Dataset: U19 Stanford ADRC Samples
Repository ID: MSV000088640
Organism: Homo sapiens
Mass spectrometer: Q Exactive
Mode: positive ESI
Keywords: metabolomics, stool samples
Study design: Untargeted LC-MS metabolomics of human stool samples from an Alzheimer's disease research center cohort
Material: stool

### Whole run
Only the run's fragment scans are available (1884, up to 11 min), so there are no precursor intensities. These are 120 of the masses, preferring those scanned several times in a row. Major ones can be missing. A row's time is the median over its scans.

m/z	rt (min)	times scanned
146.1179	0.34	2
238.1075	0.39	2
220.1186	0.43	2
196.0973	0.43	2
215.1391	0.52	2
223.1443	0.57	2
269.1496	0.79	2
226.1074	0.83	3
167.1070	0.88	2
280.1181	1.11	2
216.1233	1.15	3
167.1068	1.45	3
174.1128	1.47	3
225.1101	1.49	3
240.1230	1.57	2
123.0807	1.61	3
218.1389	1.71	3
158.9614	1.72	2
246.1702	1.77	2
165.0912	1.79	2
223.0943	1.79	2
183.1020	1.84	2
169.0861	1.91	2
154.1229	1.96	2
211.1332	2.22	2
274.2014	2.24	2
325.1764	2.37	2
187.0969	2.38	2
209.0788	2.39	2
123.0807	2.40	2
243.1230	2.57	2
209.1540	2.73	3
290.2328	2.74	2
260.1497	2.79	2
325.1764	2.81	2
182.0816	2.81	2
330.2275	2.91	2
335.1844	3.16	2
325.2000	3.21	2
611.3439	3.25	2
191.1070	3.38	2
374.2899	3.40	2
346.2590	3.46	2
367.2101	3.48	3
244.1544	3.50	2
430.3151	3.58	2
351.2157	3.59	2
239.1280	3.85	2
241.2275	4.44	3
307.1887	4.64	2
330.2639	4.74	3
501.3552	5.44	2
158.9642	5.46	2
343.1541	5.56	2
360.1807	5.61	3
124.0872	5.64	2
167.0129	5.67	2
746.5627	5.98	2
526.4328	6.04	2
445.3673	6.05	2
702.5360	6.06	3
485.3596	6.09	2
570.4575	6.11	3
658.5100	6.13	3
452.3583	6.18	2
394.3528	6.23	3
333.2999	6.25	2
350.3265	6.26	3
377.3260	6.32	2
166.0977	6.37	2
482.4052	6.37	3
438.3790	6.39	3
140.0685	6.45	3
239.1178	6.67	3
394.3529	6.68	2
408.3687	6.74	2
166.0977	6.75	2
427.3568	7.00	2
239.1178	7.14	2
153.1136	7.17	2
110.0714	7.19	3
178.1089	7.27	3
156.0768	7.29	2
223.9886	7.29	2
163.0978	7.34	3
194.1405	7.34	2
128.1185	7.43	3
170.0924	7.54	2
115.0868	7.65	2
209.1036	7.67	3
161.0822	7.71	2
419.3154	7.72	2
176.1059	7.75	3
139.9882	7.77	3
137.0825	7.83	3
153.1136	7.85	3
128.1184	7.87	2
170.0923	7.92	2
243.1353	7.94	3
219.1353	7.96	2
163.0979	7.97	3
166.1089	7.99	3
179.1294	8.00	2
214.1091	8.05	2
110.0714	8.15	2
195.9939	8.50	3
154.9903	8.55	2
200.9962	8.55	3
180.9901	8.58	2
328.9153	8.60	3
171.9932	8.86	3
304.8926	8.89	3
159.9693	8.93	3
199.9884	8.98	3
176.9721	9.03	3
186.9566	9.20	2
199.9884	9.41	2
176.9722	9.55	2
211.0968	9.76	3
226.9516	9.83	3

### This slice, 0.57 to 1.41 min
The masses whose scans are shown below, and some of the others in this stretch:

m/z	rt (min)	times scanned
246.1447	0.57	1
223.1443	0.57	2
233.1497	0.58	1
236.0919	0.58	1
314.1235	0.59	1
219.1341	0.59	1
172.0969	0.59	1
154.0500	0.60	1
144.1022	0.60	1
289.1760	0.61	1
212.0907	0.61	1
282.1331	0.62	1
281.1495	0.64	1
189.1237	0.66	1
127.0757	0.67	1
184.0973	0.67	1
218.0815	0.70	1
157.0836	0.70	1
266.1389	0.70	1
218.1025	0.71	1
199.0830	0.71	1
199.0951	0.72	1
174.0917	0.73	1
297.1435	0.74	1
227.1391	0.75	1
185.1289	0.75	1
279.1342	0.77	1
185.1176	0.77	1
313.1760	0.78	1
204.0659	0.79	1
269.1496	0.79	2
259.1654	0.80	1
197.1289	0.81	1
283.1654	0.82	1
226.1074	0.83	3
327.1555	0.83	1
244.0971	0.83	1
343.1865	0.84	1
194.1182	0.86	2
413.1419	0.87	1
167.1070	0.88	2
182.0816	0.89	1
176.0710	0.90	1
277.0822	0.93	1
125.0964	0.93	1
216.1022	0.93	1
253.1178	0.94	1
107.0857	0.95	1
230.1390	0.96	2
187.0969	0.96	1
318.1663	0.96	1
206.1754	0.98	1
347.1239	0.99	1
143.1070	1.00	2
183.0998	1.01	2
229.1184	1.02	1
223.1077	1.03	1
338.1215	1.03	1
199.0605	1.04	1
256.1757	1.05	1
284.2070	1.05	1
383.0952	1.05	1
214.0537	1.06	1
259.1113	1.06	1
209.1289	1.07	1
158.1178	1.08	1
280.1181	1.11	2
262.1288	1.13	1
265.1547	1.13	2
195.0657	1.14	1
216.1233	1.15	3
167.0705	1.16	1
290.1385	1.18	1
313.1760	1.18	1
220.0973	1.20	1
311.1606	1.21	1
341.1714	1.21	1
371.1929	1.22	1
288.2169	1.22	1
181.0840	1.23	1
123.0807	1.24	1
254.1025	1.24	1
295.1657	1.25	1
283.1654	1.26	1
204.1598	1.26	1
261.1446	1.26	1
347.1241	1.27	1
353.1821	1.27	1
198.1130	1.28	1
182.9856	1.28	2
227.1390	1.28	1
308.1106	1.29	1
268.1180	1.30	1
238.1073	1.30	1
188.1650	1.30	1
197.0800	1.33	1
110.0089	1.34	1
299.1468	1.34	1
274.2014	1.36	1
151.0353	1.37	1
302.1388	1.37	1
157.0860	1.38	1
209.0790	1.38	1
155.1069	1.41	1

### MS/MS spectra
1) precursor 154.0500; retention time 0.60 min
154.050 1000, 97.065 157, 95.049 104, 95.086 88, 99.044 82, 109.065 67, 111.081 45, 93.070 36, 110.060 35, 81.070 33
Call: Mass differences fit CO2 to 110.060. Fragments: 110.060 C6H8NO+, 99.044 C5H7O2+, 95.049 C6H7O+. Best ion formula, uncertain: C7H8NO3+.

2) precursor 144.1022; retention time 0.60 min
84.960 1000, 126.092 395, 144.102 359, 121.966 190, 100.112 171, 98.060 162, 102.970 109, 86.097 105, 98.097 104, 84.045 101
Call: Mass differences fit H2O to 126.092, CO2 to 100.112, CH2O2 to 98.097, C2H6O to 98.060. Peaks explained: 126.092 C7H12NO+, 100.112 C6H14N+, 98.097 C6H12N+, 98.060 C5H8NO+, 86.097 C5H12N+, 84.045 C4H6NO+. Best ion formula, uncertain: C7H14NO2+.

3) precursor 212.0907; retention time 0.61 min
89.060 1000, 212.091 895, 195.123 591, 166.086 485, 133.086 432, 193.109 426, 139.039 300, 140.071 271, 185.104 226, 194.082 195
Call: Mass differences fit CH2O2 to 166.086. By mass alone: 140.071 C7H10NO2+, 139.039 C7H7O3+, 133.086 C6H13O3+, 89.060 C4H9O2+. Possible markers: 133.086 (polyethylene glycol unit), 89.060 (polyethylene glycol unit). No confident formula. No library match.

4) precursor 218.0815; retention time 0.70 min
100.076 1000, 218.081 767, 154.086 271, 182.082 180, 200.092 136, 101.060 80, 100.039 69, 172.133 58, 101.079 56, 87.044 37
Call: Best ion formula, uncertain: C12H12NO3+. Another ion of the same compound would help confirm this.

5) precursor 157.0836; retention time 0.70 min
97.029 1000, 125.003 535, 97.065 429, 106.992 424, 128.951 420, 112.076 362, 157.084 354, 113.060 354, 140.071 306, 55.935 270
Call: By mass alone: 113.060 C6H9O2+, 112.076 C6H10NO+, 97.029 C5H5O2+. No confident formula. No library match.

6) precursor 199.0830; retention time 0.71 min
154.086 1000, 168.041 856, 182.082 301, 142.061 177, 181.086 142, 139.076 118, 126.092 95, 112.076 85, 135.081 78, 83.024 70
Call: Mass differences fit CH5N to 168.041. Best ion formula, uncertain: C7H11N4O3+. Another ion of the same compound would help confirm this. Much of the strong signal is not assigned to this ion.

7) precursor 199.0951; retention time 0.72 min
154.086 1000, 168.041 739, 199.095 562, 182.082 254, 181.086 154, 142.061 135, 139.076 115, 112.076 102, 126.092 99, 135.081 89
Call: By mass alone: 154.086 C8H12NO2+, 142.061 C5H8N3O2+, 139.076 C8H11O2+, 135.081 C9H11O+, 126.092 C7H12NO+. No confident formula. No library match.

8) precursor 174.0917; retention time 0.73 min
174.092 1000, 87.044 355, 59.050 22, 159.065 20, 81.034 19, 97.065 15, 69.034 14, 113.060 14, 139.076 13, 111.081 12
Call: Ion formula C11H12NO+; adduct and structure open. A better scan would help confirm this.

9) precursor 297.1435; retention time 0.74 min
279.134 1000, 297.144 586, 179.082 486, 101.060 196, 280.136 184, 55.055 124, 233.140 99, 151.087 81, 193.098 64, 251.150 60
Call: Mass differences fit H2O to 279.134. By mass alone: 151.087 C8H11N2O+, 101.060 C5H9O2+, 55.055 C4H7+. No confident formula. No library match.

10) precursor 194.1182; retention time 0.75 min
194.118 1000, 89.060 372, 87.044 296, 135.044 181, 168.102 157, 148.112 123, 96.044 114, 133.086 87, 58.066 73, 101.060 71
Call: Mass differences fit CH2O2 to 148.112, C3H9N to 135.044. Assigned product ions: 168.102 C9H14NO2+, 135.044 C8H7O2+, 87.044 C4H7O2+. Best ion formula, uncertain: C11H16NO2+. Confidence 0.84.

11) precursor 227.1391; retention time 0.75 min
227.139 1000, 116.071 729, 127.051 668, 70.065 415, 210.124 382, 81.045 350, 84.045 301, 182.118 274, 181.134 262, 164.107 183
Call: Mass differences fit CH3NO to 182.118, CH2O2 to 181.134. Fragments: 127.051 C5H7N2O2+, 116.071 C5H10NO2+, 70.065 C4H8N+. Likely formula C11H18N2O3 ([M+H]+, ion C11H19N2O3+). Confidence 0.84.

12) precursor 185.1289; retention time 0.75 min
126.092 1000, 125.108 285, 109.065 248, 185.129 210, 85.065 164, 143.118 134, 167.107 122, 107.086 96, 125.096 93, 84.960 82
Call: Mass differences fit C2H2O to 143.118, C2H4O2 to 125.108. Peaks explained: 126.092 C7H12NO+, 125.108 C7H13N2+. Likely formula C9H16N2O2 ([M+H]+, ion C9H17N2O2+). Confidence 0.89.
Ranked candidates for C9H16N2O2 [M+H]+: N-[3-(2-oxopyrrolidin-1-yl)propyl]acetamide, CC(=O)NCCCN1CCCC1=O: 0.27; N-(4-acetamidobutyl)prop-2-enamide, C=CC(=O)NCCCCNC(C)=O (in silico): 0.04; other: 0.69

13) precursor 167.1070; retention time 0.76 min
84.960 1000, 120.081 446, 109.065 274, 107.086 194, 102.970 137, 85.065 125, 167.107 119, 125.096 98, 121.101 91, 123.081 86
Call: Mass differences fit C2H4O2 to 107.086. By mass alone: 125.096 C8H13O+, 120.081 C8H10N+, 109.065 C7H9O+, 107.086 C8H11+, 85.065 C5H9O+. Possible markers: 120.081 (phenylalanine immonium). No confident formula. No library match.

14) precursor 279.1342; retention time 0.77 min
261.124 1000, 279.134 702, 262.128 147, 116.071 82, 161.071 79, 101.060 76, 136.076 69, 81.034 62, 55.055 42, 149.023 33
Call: Mass differences fit H2O to 261.124. Ion formula C14H19N2O4+; adduct and structure open. A better scan would help confirm this. Confidence 0.98.

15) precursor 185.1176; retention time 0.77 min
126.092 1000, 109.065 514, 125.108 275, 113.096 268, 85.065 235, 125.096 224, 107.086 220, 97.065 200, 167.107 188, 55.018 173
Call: Mass differences fit H2O to 167.107, C2H4O2 to 125.096. Peaks explained: 113.096 C7H13O+, 109.065 C7H9O+, 85.065 C5H9O+. Likely formula C10H16O3 ([M+H]+, ion C10H17O3+). Confidence 0.77.

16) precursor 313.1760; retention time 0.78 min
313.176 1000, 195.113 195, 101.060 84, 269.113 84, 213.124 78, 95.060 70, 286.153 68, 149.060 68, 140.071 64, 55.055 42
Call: Best ion formula, uncertain: C15H25N2O5+. A better scan would help confirm this. Confidence 0.70.

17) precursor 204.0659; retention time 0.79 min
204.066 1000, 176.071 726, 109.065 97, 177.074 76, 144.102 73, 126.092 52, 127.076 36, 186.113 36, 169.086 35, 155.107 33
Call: Mass differences fit CO to 176.071. Best ion formula, uncertain: C11H10NO3+. Another ion of the same compound would help confirm this. Confidence 0.75.

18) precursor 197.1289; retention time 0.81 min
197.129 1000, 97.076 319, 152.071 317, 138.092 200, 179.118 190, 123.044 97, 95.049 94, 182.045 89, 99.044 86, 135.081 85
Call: Mass differences fit H2O to 179.118, C2H7N to 152.071. Best ion formula, uncertain: C10H17N2O2+. A better scan would help confirm this. Confidence 0.84.

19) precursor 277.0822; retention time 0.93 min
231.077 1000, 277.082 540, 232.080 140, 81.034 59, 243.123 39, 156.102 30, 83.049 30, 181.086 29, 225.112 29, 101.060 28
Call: Formula C13H12N2O5 ([M+H]+), rings plus double bonds: 9. No structure assigned.

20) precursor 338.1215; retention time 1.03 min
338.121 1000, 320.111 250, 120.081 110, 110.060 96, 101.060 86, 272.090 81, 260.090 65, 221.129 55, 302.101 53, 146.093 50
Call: Assigned ions: 320.111 C14H19NNaO6+, 120.081 C8H10N+, 110.060 C6H8NO+, 101.060 C5H9O2+. Best ion formula, uncertain: C14H21NNaO7+. Confidence 0.64.

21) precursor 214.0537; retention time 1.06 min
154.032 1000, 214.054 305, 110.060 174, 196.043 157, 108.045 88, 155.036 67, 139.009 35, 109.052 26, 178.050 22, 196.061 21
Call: Fragments: 196.043 C9H10NO2S+, 154.032 C7H8NOS+, 110.060 C6H8NO+. Ion formula C9H12NO3S+; adduct and structure open. Confidence 0.96.

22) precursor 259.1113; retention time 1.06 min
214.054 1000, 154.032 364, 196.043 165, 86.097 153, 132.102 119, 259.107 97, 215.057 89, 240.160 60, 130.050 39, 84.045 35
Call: Fragments: 214.054 C9H12NO3S+, 196.043 C9H10NO2S+, 154.032 C7H8NOS+, 86.097 C5H12N+. Ion formula C11H19N2O3S+; adduct and structure open. Confidence 0.98.

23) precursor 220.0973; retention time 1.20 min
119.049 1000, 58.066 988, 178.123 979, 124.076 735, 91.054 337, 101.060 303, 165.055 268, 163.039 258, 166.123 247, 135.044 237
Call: Mass differences fit C5H7NO3 to 91.054. Best ion formula, uncertain: C12H14NO3+. A better scan would help confirm this. Confidence 0.83.

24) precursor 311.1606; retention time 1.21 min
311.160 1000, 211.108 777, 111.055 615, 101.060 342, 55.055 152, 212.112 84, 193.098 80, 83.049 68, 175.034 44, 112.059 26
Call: Ion formula C15H23N2O5+; adduct and structure open. Confidence 0.94. Class: Carboxylic acids and derivatives. A better scan would help confirm this.

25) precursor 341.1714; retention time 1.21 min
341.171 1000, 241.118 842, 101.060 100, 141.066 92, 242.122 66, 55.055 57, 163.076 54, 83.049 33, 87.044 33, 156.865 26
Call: Best ion formula, uncertain: C16H25N2O6+. Another ion of the same compound would help confirm this. Confidence 0.65.

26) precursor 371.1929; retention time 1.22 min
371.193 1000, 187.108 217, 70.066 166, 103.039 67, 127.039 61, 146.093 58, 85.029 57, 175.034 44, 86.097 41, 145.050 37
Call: Ranked ion formulas (unconfirmed): C16H27N4O6+, score 0.65. If right, neutral C16H26N4O6, [M+H]+. Under C16H27N4O6+: fragments: 187.108 C8H15N2O3+, 146.093 C5H12N3O2+, 127.039 C6H7O3+, 103.039 C4H7O3+, 85.029 C4H5O2+, 70.066 C4H8N+. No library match.

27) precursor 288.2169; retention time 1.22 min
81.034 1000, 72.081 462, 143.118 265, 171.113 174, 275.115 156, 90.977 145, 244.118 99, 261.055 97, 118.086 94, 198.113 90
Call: Peaks explained: 118.086 C5H12NO2+, 81.034 C5H5O+, 72.081 C4H10N+. Best ion formula, uncertain: C15H30NO4+. Confidence 0.81.

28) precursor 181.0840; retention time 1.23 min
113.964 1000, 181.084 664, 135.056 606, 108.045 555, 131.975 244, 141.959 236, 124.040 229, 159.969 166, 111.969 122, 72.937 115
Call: Ion formula C8H14NaO3+; adduct and structure open. Another ion of the same compound would help confirm this. Much of the strong signal is not assigned to this ion.

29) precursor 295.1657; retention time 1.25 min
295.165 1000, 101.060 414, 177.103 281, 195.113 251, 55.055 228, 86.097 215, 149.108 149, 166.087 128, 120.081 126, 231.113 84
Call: Mass differences fit C6H10O4 to 149.108. Likely formula C15H22N2O4 ([M+H]+, ion C15H23N2O4+). A better scan would help confirm this. Confidence 0.89.
Ranked candidates for C15H22N2O4 [M+H]+: Ile-Tyr, CCC(C)C(N)C(=O)NC(Cc1ccc(O)cc1)C(=O)O: 0.06; H-Leu-Tyr-OH, CC(C)CC(N)C(=O)NC(Cc1ccc(O)cc1)C(=O)O: 0.04; other: 0.90

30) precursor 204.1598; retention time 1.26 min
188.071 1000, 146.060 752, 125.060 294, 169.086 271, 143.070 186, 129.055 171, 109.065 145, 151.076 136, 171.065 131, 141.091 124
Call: Best ion formula, uncertain: C10H22NO3+. This spectrum alone may not be enough to confirm it. Much of the strong signal is not assigned to this ion.

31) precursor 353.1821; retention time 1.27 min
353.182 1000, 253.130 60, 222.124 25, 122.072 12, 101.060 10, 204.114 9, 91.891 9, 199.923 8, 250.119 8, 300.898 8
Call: By mass alone: 122.072 C6H8N3+, 101.060 C5H9O2+. Ranked ion formulas (unconfirmed): C16H25N4O5+, score 0.26. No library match.

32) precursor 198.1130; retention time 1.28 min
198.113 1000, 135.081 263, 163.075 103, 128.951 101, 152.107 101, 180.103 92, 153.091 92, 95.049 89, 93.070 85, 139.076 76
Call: Mass differences fit H2O to 180.103, H2O + NH3 to 163.075, CH3NO to 153.091, CH2O2 to 152.107. By mass alone: 153.091 C9H13O2+, 152.107 C9H14NO+, 135.081 C9H11O+, 95.049 C6H7O+, 93.070 C7H9+. No confident formula. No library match.

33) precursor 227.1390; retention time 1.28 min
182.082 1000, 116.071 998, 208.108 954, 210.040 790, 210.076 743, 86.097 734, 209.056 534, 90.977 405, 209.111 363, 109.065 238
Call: Mass differences fit C2H7N to 182.082. Assigned ions: 182.082 C9H12NO3+, 116.071 C5H10NO2+, 109.065 C7H9O+, 86.097 C5H12N+. Best ion formula, uncertain: C11H19N2O3+.

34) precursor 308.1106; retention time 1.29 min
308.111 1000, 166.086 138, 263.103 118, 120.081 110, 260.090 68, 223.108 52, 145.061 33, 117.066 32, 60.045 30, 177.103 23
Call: Fragments: 260.090 C12H15NNaO4+, 166.086 C9H12NO2+, 120.081 C8H10N+. Best ion formula, uncertain: C13H19NNaO6+. Confidence 0.69.

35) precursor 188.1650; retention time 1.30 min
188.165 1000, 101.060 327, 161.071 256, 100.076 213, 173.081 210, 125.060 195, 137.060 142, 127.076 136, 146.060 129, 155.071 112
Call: Fragments: 101.060 C5H9O2+, 100.076 C5H10NO+. Likely formula C10H21NO2 ([M+H]+, ion C10H22NO2+).

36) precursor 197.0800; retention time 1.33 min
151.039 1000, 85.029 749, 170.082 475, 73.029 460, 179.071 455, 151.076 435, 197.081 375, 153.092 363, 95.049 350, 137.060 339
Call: Mass differences fit H2O to 179.071, C2H6O to 151.039. By mass alone: 153.092 C9H13O2+, 151.076 C9H11O2+, 95.049 C6H7O+, 85.029 C4H5O2+, 73.029 C3H5O2+. No confident formula. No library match.

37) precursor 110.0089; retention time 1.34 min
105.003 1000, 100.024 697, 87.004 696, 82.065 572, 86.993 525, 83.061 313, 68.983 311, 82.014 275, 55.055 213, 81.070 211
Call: Probably not a sample metabolite as such: magnesium adduct ion, MgC3H4NO2+. Confidence 0.79.

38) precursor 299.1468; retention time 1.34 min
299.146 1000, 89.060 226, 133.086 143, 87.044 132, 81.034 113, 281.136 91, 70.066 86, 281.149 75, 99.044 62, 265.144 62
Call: Mass differences fit H2O to 281.136. By mass alone: 133.086 C6H13O3+, 89.060 C4H9O2+, 87.044 C4H7O2+, 81.034 C5H5O+, 70.066 C4H8N+. Possible markers: 133.086 (polyethylene glycol unit), 89.060 (polyethylene glycol unit), 70.066 (proline immonium). No confident formula. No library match.

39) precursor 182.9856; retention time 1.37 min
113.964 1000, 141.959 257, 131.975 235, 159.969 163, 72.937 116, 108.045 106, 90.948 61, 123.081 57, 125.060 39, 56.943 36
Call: Likely inorganic or metal-containing ion. Confidence 0.80.

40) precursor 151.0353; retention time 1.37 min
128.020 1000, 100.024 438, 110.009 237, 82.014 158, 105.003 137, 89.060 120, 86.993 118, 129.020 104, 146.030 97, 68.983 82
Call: Probably not a sample metabolite as such: magnesium adduct ion, MgC5H7N2O2+. Confidence 0.79.

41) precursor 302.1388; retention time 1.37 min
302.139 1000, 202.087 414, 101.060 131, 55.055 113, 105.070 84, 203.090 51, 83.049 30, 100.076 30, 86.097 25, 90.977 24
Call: Assigned product ions: 202.087 C12H12NO2+, 105.070 C8H9+, 101.060 C5H9O2+, 55.055 C4H7+. Best ion formula, uncertain: C17H20NO4+. Confidence 0.73.

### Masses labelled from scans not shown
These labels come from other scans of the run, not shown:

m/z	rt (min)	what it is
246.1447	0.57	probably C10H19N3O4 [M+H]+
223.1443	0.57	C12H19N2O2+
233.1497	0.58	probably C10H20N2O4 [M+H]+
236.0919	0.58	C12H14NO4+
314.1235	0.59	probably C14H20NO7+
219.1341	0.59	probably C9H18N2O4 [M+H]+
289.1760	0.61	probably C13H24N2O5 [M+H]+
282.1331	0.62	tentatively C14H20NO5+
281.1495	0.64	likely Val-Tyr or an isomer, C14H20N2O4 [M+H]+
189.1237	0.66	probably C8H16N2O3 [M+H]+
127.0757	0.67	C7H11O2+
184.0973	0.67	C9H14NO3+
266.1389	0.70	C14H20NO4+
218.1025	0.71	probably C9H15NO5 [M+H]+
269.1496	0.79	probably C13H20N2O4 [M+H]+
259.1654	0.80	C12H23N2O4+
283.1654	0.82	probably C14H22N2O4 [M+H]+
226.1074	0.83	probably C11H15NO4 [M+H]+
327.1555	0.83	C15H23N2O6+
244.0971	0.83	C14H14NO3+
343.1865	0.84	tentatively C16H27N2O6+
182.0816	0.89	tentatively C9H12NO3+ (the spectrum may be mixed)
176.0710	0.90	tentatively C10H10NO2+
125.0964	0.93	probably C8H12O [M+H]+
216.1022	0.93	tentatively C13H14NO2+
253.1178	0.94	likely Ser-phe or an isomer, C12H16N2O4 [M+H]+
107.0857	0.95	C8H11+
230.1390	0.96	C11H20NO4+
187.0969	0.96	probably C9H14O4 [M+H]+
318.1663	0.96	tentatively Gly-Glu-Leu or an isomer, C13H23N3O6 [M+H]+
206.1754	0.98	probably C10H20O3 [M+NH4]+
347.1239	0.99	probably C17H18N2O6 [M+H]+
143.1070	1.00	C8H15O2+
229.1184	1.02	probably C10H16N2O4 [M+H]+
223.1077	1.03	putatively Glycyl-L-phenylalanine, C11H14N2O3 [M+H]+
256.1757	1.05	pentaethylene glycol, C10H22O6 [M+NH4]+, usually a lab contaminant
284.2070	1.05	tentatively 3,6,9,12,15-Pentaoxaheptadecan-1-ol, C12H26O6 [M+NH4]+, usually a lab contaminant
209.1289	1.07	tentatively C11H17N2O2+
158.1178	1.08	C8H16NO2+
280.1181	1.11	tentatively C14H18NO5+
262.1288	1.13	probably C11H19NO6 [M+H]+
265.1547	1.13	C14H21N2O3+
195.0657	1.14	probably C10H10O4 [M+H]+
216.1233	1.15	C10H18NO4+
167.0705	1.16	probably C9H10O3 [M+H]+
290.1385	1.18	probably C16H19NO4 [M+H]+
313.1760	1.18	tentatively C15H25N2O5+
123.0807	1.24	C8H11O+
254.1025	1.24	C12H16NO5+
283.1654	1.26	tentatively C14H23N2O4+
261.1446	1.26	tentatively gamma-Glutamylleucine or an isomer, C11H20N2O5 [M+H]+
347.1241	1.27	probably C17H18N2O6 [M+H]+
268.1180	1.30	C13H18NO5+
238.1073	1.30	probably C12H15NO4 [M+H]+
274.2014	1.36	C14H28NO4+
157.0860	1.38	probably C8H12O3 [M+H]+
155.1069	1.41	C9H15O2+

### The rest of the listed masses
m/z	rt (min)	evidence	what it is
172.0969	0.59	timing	probably [M+H-NH3]+ of the molecule that gives 189.1237 (C8H16N2O3)
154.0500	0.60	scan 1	tentatively C7H8NO3+
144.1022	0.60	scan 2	tentatively C7H14NO2+
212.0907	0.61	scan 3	unlabelled
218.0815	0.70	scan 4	tentatively C12H12NO3+
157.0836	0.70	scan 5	unlabelled
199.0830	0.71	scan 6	tentatively C7H11N4O3+ (the spectrum may be mixed)
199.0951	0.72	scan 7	unlabelled
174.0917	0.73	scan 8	probably C11H12NO+
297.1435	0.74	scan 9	unlabelled
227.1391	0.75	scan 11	probably C11H18N2O3 [M+H]+
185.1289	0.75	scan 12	probably C9H16N2O2 [M+H]+
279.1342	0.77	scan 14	probably C14H19N2O4+
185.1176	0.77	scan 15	probably C10H16O3 [M+H]+
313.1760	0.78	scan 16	tentatively C15H25N2O5+
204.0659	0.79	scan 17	tentatively C11H10NO3+
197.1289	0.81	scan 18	tentatively C10H17N2O2+
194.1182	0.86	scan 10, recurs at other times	tentatively C11H16NO2+ (perhaps background, or a peak's tail)
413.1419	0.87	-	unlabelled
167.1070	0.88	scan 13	unlabelled
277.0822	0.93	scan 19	probably C13H12N2O5 [M+H]+
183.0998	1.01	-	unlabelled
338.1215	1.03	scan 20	tentatively C14H21NNaO7+
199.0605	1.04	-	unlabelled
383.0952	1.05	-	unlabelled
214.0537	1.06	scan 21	C9H12NO3S+
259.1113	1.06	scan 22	C11H19N2O3S+
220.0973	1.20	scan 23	tentatively C12H14NO3+
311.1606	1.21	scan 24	probably C15H23N2O5+
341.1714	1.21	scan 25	tentatively C16H25N2O6+
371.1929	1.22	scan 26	unlabelled
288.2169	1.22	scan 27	tentatively C15H30NO4+
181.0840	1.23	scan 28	probably C8H14NaO3+ (the spectrum may be mixed)
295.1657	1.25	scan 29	probably C15H22N2O4 [M+H]+
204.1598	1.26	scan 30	tentatively C10H22NO3+ (the spectrum may be mixed)
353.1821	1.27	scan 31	unlabelled
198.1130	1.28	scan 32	unlabelled
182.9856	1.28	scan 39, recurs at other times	probably an inorganic or metal-containing ion (perhaps background, or a peak's tail)
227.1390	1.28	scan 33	tentatively C11H19N2O3+
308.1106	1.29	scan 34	tentatively C13H19NNaO6+
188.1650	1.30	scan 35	probably C10H21NO2 [M+H]+
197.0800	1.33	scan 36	unlabelled
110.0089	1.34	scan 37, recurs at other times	probably a magnesium adduct ion (perhaps background, or a peak's tail)
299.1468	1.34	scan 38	unlabelled
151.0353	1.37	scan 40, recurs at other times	probably a magnesium adduct ion (perhaps background, or a peak's tail)
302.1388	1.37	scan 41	tentatively C17H20NO4+
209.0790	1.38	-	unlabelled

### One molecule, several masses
- At 0.66 min, 2 masses probably come from one molecule, C8H16N2O3: 189.1237 [M+H]+ and 172.0969 [M+H-NH3]+.